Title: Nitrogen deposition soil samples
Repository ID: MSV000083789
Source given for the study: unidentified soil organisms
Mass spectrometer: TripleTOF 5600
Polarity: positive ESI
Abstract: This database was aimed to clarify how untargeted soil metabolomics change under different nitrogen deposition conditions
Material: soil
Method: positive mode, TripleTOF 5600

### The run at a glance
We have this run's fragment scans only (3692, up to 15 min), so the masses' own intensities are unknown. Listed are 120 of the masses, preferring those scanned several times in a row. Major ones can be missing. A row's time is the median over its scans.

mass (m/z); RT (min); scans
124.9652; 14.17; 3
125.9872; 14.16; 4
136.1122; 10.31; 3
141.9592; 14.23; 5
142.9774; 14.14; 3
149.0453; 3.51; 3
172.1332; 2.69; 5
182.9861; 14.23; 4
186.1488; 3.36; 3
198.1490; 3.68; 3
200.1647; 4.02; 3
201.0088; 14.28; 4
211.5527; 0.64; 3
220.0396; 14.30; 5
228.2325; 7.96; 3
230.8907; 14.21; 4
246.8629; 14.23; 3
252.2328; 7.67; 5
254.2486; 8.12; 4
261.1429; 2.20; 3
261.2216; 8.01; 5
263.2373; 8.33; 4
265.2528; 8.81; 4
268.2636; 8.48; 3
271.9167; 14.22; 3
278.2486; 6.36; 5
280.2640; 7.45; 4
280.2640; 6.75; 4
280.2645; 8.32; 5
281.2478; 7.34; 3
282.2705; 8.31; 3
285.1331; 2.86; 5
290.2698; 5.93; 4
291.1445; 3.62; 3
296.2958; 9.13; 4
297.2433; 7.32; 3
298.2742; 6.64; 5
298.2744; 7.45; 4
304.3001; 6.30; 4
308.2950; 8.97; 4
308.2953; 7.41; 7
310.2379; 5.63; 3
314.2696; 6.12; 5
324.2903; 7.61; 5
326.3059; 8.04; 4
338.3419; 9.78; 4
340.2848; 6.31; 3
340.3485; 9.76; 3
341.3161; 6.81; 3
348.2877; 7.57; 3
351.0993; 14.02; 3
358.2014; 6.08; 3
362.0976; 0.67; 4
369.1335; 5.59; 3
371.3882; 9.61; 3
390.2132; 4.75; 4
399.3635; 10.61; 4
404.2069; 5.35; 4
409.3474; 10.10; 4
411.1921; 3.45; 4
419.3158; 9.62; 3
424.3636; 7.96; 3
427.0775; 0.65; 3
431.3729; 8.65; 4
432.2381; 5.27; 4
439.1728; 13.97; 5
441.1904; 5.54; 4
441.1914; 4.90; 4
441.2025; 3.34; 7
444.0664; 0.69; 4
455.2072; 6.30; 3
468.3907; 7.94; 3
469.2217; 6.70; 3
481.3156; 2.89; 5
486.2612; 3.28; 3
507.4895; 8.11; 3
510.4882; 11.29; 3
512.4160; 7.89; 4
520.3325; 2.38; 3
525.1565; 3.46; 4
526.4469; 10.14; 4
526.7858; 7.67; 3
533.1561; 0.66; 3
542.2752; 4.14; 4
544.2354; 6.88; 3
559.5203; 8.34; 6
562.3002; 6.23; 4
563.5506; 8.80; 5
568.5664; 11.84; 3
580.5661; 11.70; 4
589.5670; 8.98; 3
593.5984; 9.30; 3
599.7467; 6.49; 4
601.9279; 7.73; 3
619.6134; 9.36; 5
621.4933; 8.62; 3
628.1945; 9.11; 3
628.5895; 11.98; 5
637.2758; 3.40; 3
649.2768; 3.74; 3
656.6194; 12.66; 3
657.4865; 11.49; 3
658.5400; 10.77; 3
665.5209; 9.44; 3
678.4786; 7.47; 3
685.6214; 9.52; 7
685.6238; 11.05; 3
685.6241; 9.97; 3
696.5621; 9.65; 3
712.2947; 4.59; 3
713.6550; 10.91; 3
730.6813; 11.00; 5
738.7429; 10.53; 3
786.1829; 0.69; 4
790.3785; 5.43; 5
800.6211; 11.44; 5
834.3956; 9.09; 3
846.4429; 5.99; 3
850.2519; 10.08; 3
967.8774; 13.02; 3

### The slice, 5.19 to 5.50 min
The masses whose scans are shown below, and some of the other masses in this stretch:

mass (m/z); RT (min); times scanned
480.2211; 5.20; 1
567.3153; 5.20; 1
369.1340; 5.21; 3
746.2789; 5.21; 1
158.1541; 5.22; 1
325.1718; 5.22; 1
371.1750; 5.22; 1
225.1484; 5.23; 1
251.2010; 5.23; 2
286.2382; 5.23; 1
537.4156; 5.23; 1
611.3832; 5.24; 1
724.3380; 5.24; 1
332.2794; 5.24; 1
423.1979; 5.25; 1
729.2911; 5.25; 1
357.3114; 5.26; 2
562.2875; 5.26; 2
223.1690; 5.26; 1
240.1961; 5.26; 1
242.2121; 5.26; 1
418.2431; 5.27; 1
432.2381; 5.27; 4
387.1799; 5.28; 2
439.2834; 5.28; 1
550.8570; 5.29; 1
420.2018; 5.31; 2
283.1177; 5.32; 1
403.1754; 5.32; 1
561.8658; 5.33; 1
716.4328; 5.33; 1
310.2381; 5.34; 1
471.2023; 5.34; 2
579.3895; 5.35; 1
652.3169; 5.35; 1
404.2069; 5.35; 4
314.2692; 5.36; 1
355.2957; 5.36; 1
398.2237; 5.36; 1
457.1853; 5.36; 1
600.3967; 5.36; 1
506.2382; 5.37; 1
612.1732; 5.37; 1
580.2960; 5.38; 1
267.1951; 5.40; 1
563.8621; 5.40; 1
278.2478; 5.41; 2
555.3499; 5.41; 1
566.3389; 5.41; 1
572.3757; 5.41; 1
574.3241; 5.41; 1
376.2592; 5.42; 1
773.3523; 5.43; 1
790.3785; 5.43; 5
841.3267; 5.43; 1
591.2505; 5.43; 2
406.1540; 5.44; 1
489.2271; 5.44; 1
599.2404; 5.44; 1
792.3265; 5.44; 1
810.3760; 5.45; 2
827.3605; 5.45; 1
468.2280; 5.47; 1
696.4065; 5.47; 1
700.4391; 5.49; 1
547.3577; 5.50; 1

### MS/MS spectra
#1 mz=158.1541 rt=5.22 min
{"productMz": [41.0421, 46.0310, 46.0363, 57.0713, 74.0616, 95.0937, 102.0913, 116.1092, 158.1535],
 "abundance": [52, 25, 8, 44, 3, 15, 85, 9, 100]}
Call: C9H20NO+; most likely C9H19NO as [M+H]+. No structure assigned. A better scan would help confirm this. Estimated probability 0.79.
Peak formulas, by exact mass: 57.0713: C4H9+ | 74.0616: C3H8NO+ (loss of C6H12) | 102.0913: C5H12NO+ (loss of C4H8) | 158.1535: C9H20NO+ precursor
Structure candidates for C9H19NO [M+H]+, most likely first: N,N-dibutylformamide, CCCCN(C=O)CCCC 0.35 | not listed 0.65

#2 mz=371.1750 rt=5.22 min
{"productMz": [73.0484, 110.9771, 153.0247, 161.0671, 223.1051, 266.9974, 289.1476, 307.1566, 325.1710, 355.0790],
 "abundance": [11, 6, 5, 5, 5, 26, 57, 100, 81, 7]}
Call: Ion formula probably C22H24N2NaO2+. Another ion of the same compound would help confirm this. Estimated probability 0.68.
Peak formulas, by exact mass: 325.1710: C21H22N2Na+ (loss of CH2O2)

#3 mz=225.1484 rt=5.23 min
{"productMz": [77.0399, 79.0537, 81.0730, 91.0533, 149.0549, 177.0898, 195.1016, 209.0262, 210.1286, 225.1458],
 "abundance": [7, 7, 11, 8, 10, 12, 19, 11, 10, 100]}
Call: No formula scored well. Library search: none.

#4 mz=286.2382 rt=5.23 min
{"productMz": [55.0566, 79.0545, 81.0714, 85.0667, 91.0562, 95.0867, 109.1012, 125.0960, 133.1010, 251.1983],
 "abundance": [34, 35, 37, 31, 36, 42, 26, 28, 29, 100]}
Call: Ion formula C16H32NO3+; adduct and structure open. Estimated probability 1.00.
Peak formulas, by exact mass: 79.0545: C6H7+ | 81.0714: C6H9+ | 95.0867: C7H11+ | 109.1012: C8H13+ | 125.0960: C8H13O+ | 133.1010: C10H13+

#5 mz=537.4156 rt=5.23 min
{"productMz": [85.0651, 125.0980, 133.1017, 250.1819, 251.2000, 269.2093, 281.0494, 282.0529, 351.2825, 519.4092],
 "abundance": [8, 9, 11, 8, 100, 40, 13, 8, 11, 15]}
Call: Ion formula probably C32H57O6+. Estimated probability 0.59.
Peak formulas, by exact mass: 85.0651: C5H9O+ | 125.0980: C8H13O+ | 133.1017: C10H13+ | 251.2000: C16H27O2+ | 519.4092: C32H55O5+ (loss of H2O)

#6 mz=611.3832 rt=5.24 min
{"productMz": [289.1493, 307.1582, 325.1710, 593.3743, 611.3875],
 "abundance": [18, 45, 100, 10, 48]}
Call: Formula candidates: C31H55N4O6S+, score 0.15; C39H51N2O4+, score 0.13. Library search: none.

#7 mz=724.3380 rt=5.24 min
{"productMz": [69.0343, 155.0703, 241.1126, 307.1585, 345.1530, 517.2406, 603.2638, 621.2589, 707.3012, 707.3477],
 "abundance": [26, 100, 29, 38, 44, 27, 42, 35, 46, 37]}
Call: Ion formula C32H54NO17+; adduct and structure open. A better scan would help confirm this. Estimated probability 0.90.
Peak formulas, by exact mass: 69.0343: C4H5O+ | 155.0703: C8H11O3+ | 603.2638: C28H43O14+ | 621.2589: C31H41O13+

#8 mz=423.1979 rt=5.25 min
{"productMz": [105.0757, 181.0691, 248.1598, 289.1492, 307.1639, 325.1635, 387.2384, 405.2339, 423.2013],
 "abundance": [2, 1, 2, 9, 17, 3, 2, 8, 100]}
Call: Ion formula C20H32NaO8+; adduct and structure open. Another ion of the same compound would help confirm this.

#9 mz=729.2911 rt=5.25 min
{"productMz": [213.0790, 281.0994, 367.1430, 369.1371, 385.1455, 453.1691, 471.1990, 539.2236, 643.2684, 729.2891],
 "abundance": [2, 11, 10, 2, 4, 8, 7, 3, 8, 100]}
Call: Ion formula probably C32H50NaO17+. Another ion of the same compound would help confirm this. Estimated probability 0.67.
Peak formulas, by exact mass: 367.1430: C18H23O8+ | 471.1990: C24H32NaO8+ | 539.2236: C19H39O17+ | 729.2891: C32H50NaO17+ precursor

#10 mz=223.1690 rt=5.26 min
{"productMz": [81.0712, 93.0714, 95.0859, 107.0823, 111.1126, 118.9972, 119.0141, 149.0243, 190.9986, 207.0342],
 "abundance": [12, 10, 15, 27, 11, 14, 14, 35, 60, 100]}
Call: Ion formula probably C14H23O2+. Much of the strong signal is not assigned to this ion.

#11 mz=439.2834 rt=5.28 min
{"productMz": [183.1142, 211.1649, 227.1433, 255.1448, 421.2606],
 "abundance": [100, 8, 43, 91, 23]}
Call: Formula candidates: C21H44O7P+, score 0.30. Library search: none.

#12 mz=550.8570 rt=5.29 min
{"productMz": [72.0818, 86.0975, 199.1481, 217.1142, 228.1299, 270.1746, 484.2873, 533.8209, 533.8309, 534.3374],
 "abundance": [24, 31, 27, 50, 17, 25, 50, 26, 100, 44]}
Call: Precursor loses NH3 to 533.8309. By mass alone: 86.0975 C5H12N+, 72.0818 C4H10N+. No formula scored well. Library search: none.

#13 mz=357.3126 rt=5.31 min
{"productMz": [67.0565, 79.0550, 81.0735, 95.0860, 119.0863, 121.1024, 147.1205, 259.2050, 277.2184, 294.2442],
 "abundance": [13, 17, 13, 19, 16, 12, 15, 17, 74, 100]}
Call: Ion formula probably C20H41N2O3+. The call may need more than this one scan. Estimated probability 0.57.
Peak formulas, by exact mass: 79.0550: C6H7+ | 95.0860: C7H11+ | 119.0863: C9H11+ | 121.1024: C9H13+ | 259.2050: C13H27N2O3+ (loss of C7H14) | 294.2442: C18H32NO2+
Structure candidates for C20H40N2O3 [M+H]+, most likely first: carboxymethyl-dimethyl-[3-(tridecanoylamino)propyl]azanium, CCCCCCCCCCCCC(=O)NCCC[N+](C)(C)CC(=O)[O-] 0.18 | 2,5-diaminopentanoic acid pentadecanoic acid, CCCCCCCCCCCCCCC(=O)NC(CCCN)C(=O)O 0.12 | not listed 0.70

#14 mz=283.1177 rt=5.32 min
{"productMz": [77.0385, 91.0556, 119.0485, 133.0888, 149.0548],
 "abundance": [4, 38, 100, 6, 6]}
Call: Ion formula probably C14H19O6+. Estimated probability 0.64.
Peak formulas, by exact mass: 77.0385: C6H5+ | 91.0556: C7H7+ | 119.0485: C8H7O+

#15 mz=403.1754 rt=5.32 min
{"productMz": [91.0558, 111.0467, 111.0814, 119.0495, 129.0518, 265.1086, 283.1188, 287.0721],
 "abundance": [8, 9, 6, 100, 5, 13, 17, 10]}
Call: C22H27O7+; most likely C22H26O7 as [M+H]+. No structure assigned. Estimated probability 0.88.
Peak formulas, by exact mass: 91.0558: C7H7+ | 111.0814: C7H11O+ | 119.0495: C8H7O+ | 265.1086: C14H17O5+ | 283.1188: C14H19O6+ | 287.0721: C19H11O3+

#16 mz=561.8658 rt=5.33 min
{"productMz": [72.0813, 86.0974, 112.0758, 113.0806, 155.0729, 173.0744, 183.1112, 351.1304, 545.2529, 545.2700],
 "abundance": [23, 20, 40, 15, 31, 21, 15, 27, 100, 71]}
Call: By mass alone: 86.0974 C5H12N+, 72.0813 C4H10N+. No formula scored well. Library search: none.

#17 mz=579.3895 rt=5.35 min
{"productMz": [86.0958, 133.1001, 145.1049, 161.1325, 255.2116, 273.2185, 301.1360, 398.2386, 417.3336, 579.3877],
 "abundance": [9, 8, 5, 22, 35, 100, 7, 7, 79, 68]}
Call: Precursor loses C6H10O5 to 417.3336. By mass alone: 86.0958 C5H12N+. No formula scored well. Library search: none.

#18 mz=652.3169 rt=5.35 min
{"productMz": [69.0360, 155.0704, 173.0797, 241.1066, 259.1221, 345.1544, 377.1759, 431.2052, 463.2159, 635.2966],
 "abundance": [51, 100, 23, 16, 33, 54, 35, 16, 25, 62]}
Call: Ion formula probably C29H50NO15+. Estimated probability 0.78.
Peak formulas, by exact mass: 155.0704: C8H11O3+ | 173.0797: C8H13O4+ | 241.1066: C12H17O5+ | 345.1544: C16H25O8+ | 463.2159: C21H35O11+ | 635.2966: C29H47O15+ (loss of NH3)

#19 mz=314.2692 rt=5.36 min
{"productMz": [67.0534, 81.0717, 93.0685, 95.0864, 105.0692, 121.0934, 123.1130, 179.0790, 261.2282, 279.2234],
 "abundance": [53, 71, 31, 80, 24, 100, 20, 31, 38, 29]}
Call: Ion formula C18H36NO3+; adduct and structure open. Estimated probability 0.94.
Peak formulas, by exact mass: 67.0534: C5H7+ | 81.0717: C6H9+ | 95.0864: C7H11+ | 105.0692: C8H9+

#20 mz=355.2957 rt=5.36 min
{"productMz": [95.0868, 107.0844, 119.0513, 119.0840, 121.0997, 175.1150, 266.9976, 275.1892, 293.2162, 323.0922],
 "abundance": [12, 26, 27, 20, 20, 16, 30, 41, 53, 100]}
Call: Ion formula C20H39N2O3+; adduct and structure open. Another ion of the same compound would help confirm this. Much of the strong signal is not assigned to this ion.

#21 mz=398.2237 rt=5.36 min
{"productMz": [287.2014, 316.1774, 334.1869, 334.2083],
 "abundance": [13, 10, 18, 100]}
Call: Precursor loses CH2O2 + H2O to 334.2083. No formula scored well. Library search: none.

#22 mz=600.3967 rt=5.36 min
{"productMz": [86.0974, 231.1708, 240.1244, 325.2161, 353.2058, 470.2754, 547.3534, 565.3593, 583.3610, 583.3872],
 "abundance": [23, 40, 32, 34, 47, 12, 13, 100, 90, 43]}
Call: Precursor loses H2O + NH3 to 565.3593. By mass alone: 86.0974 C5H12N+. No formula scored well. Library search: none.

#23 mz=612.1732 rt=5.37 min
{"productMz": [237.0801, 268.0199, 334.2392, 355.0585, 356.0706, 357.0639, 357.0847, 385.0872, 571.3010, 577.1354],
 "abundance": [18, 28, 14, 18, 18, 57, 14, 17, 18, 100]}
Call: Ion formula probably C30H30NO13+. A better scan would help confirm this. Estimated probability 0.86.
Peak formulas, by exact mass: 357.0847: C15H17O10+ | 577.1354: C30H25O12+ (loss of H2O + NH3)

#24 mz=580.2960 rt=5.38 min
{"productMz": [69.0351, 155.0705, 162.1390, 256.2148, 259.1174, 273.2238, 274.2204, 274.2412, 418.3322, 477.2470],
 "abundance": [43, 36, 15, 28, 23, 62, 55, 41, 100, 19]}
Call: By mass alone: 69.0351 C4H5O+. No formula scored well. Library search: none.

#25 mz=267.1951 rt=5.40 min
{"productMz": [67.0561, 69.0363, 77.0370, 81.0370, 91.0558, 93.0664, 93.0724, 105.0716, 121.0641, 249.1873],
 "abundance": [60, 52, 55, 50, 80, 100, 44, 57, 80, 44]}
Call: Ion formula probably C16H27O3+. A better scan would help confirm this. Much of the strong signal is not assigned to this ion.

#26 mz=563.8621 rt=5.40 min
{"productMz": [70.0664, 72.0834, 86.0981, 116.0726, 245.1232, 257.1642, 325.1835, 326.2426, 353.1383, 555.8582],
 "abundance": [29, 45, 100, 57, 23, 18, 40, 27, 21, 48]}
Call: By mass alone: 86.0981 C5H12N+, 70.0664 C4H8N+. No formula scored well. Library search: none.

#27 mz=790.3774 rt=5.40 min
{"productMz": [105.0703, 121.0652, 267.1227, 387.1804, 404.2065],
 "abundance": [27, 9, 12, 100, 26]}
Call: C44H56NO12+; most likely C22H26O6 as [2M+NH4]+. No structure assigned. Another ion of the same compound would help confirm this. Estimated probability 0.79.
Peak formulas, by exact mass: 105.0703: C8H9+ | 121.0652: C8H9O+ | 267.1227: C14H19O5+ | 387.1804: C22H27O6+ | 404.2065: C22H30NO6+

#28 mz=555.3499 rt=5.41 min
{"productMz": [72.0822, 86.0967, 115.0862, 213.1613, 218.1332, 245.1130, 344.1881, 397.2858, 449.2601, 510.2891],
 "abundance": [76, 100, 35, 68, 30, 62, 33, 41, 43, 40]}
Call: By mass alone: 115.0862 C5H11N2O+, 86.0967 C5H12N+, 72.0822 C4H10N+. No formula scored well. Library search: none.

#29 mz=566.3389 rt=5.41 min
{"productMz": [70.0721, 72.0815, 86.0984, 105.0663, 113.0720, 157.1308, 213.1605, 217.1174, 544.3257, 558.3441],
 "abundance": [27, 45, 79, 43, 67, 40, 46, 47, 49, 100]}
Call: By mass alone: 113.0720 C5H9N2O+, 72.0815 C4H10N+. No formula scored well. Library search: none.

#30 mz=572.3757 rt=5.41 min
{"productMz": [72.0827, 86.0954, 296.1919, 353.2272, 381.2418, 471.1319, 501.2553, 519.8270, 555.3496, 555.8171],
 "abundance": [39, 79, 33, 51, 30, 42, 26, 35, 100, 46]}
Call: Precursor loses NH3 to 555.3496. By mass alone: 86.0954 C5H12N+. No formula scored well. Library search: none.

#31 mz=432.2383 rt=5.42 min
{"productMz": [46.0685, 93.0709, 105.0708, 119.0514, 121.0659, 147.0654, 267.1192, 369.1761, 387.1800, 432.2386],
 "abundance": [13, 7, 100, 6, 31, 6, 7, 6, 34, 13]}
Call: Ion formula probably C24H34NO6+. Estimated probability 0.85.
Peak formulas, by exact mass: 93.0709: C7H9+ | 105.0708: C8H9+ | 121.0659: C8H9O+ | 147.0654: C6H11O4+ | 387.1800: C22H27O6+ (loss of C2H7N) | 432.2386: C24H34NO6+ precursor

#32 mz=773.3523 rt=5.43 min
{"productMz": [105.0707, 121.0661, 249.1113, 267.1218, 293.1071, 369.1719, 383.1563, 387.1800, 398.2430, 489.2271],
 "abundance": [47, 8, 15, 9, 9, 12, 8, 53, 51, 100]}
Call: C44H53O12+; most likely C22H26O6 as [2M+H]+. No structure assigned. Another ion of the same compound would help confirm this. Estimated probability 0.72.
Peak formulas, by exact mass: 105.0707: C8H9+ | 121.0661: C8H9O+ | 249.1113: C14H17O4+ | 267.1218: C14H19O5+ | 369.1719: C22H25O5+ | 383.1563: C15H27O11+ | 387.1800: C22H27O6+ | 489.2271: C30H33O6+

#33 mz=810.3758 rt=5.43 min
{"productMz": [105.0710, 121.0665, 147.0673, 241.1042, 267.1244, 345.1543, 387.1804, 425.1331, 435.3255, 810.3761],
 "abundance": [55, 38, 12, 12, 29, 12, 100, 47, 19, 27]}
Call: Likely CC(O)CC(=O)OC(C)CC(=O)OC(C)CC(=O)OC(C)CC(=O)OC(C)CC(=O)OC(C)CC(=O)OC(C)CC(=O)OC(C)CC(=O)OC(C)CC(=O)O (C36H56O19, [M+NH4]+). Estimated probability 0.73.
Peak formulas, by exact mass: 105.0710: C8H9+ | 121.0665: C8H9O+ | 241.1042: C19H13+ | 267.1244: C14H19O5+ | 345.1543: C16H25O8+ | 387.1804: C22H27O6+ | 435.3255: C30H43O2+ | 810.3761: C36H60NO19+ precursor
Structure candidates for C36H56O19 [M+NH4]+, most likely first: CC(O)CC(=O)OC(C)CC(=O)OC(C)CC(=O)OC(C)CC(=O)OC(C)CC(=O)OC(C)CC(=O)OC(C)CC(=O)OC(C)CC(=O)OC(C)CC(=O)O 0.73 | not listed 0.27

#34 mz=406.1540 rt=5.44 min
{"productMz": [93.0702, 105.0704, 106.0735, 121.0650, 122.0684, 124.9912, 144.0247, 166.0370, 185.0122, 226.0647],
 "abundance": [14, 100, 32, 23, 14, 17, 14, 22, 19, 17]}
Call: By mass alone: 105.0704 C8H9+, 93.0702 C7H9+. No formula scored well. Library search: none.

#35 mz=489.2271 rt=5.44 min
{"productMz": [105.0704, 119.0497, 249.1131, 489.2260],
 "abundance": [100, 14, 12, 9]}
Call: By mass alone: 105.0704 C8H9+. Formula candidates: C30H33O6+, score 0.26. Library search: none.

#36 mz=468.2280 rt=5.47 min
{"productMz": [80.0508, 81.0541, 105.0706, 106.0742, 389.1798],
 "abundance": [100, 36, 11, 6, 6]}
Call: By mass alone: 105.0706 C8H9+, 80.0508 C5H6N+. No formula scored well. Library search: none.

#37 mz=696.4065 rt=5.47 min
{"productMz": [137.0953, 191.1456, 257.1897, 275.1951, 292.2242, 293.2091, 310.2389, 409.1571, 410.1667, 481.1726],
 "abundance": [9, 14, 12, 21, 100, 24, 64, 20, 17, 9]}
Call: Ion formula probably C40H58NO9+. Estimated probability 0.51.
Peak formulas, by exact mass: 137.0953: C9H13O+ | 257.1897: C18H25O+ | 310.2389: C18H32NO3+

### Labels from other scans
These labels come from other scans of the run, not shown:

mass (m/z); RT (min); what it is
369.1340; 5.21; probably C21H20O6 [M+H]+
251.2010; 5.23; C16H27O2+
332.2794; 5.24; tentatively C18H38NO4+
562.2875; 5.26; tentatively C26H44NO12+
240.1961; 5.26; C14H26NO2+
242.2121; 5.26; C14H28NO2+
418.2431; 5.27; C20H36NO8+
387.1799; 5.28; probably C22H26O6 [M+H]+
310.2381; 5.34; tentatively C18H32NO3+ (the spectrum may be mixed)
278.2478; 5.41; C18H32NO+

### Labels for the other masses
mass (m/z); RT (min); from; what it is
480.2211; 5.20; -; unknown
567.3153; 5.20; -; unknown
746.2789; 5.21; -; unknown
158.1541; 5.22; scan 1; probably C9H19NO [M+H]+
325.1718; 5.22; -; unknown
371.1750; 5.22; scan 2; tentatively C22H24N2NaO2+
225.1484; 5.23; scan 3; unknown
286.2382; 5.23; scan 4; C16H32NO3+
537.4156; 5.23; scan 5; tentatively C32H57O6+
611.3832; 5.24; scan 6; unknown
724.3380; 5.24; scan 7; probably C32H54NO17+
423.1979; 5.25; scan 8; probably C20H32NaO8+
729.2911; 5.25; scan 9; tentatively C32H50NaO17+
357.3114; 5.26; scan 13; tentatively C20H41N2O3+
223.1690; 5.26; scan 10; tentatively C14H23O2+ (the spectrum may be mixed)
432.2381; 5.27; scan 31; tentatively C24H34NO6+
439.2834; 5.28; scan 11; unknown
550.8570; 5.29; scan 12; unknown
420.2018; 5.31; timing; probably [M+NH4]+ of the molecule that gives 403.1754 (C22H26O7)
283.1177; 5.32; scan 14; tentatively C14H19O6+
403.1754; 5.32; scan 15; probably C22H26O7 [M+H]+
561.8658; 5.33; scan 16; unknown
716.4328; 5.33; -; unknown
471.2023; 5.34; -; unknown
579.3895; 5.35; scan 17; unknown
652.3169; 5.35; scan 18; tentatively C29H50NO15+
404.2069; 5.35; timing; probably [M+NH4]+ of the molecule that gives 387.1799 (C22H26O6)
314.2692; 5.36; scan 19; C18H36NO3+
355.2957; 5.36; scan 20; probably C20H39N2O3+ (the spectrum may be mixed)
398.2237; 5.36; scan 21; unknown
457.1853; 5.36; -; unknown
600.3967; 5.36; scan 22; unknown
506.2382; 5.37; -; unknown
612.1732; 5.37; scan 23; tentatively C30H30NO13+
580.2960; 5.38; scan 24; unknown
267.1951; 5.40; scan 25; tentatively C16H27O3+ (the spectrum may be mixed)
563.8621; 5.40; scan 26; unknown
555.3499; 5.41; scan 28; unknown
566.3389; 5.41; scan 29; unknown
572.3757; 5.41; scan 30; unknown
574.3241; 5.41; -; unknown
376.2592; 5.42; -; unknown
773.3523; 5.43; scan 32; probably C22H26O6 [2M+H]+
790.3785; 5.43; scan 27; probably C22H26O6 [2M+NH4]+
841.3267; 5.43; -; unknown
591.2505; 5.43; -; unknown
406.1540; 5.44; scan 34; unknown
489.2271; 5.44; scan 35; unknown
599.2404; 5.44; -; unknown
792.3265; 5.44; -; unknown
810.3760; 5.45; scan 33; likely CC(O)CC(=O)OC(C)CC(=O)OC(C)CC(=O)OC(C)CC(=O)OC(C)CC(=O)OC(C)CC(=O)OC(C)CC(=O)OC(C)CC(=O)OC(C)CC(=O)O, C36H56O19 [M+NH4]+, usually a lab contaminant
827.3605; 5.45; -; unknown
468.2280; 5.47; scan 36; unknown
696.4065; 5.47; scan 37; tentatively C40H58NO9+
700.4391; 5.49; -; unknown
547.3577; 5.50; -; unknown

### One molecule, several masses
- At 5.28 min, 2 masses probably come from one molecule, C22H26O6: 387.1799 [M+H]+ and 404.2069 [M+NH4]+.
- At 5.32 min, 2 masses probably come from one molecule, C22H26O7: 403.1754 [M+H]+ and 420.2018 [M+NH4]+.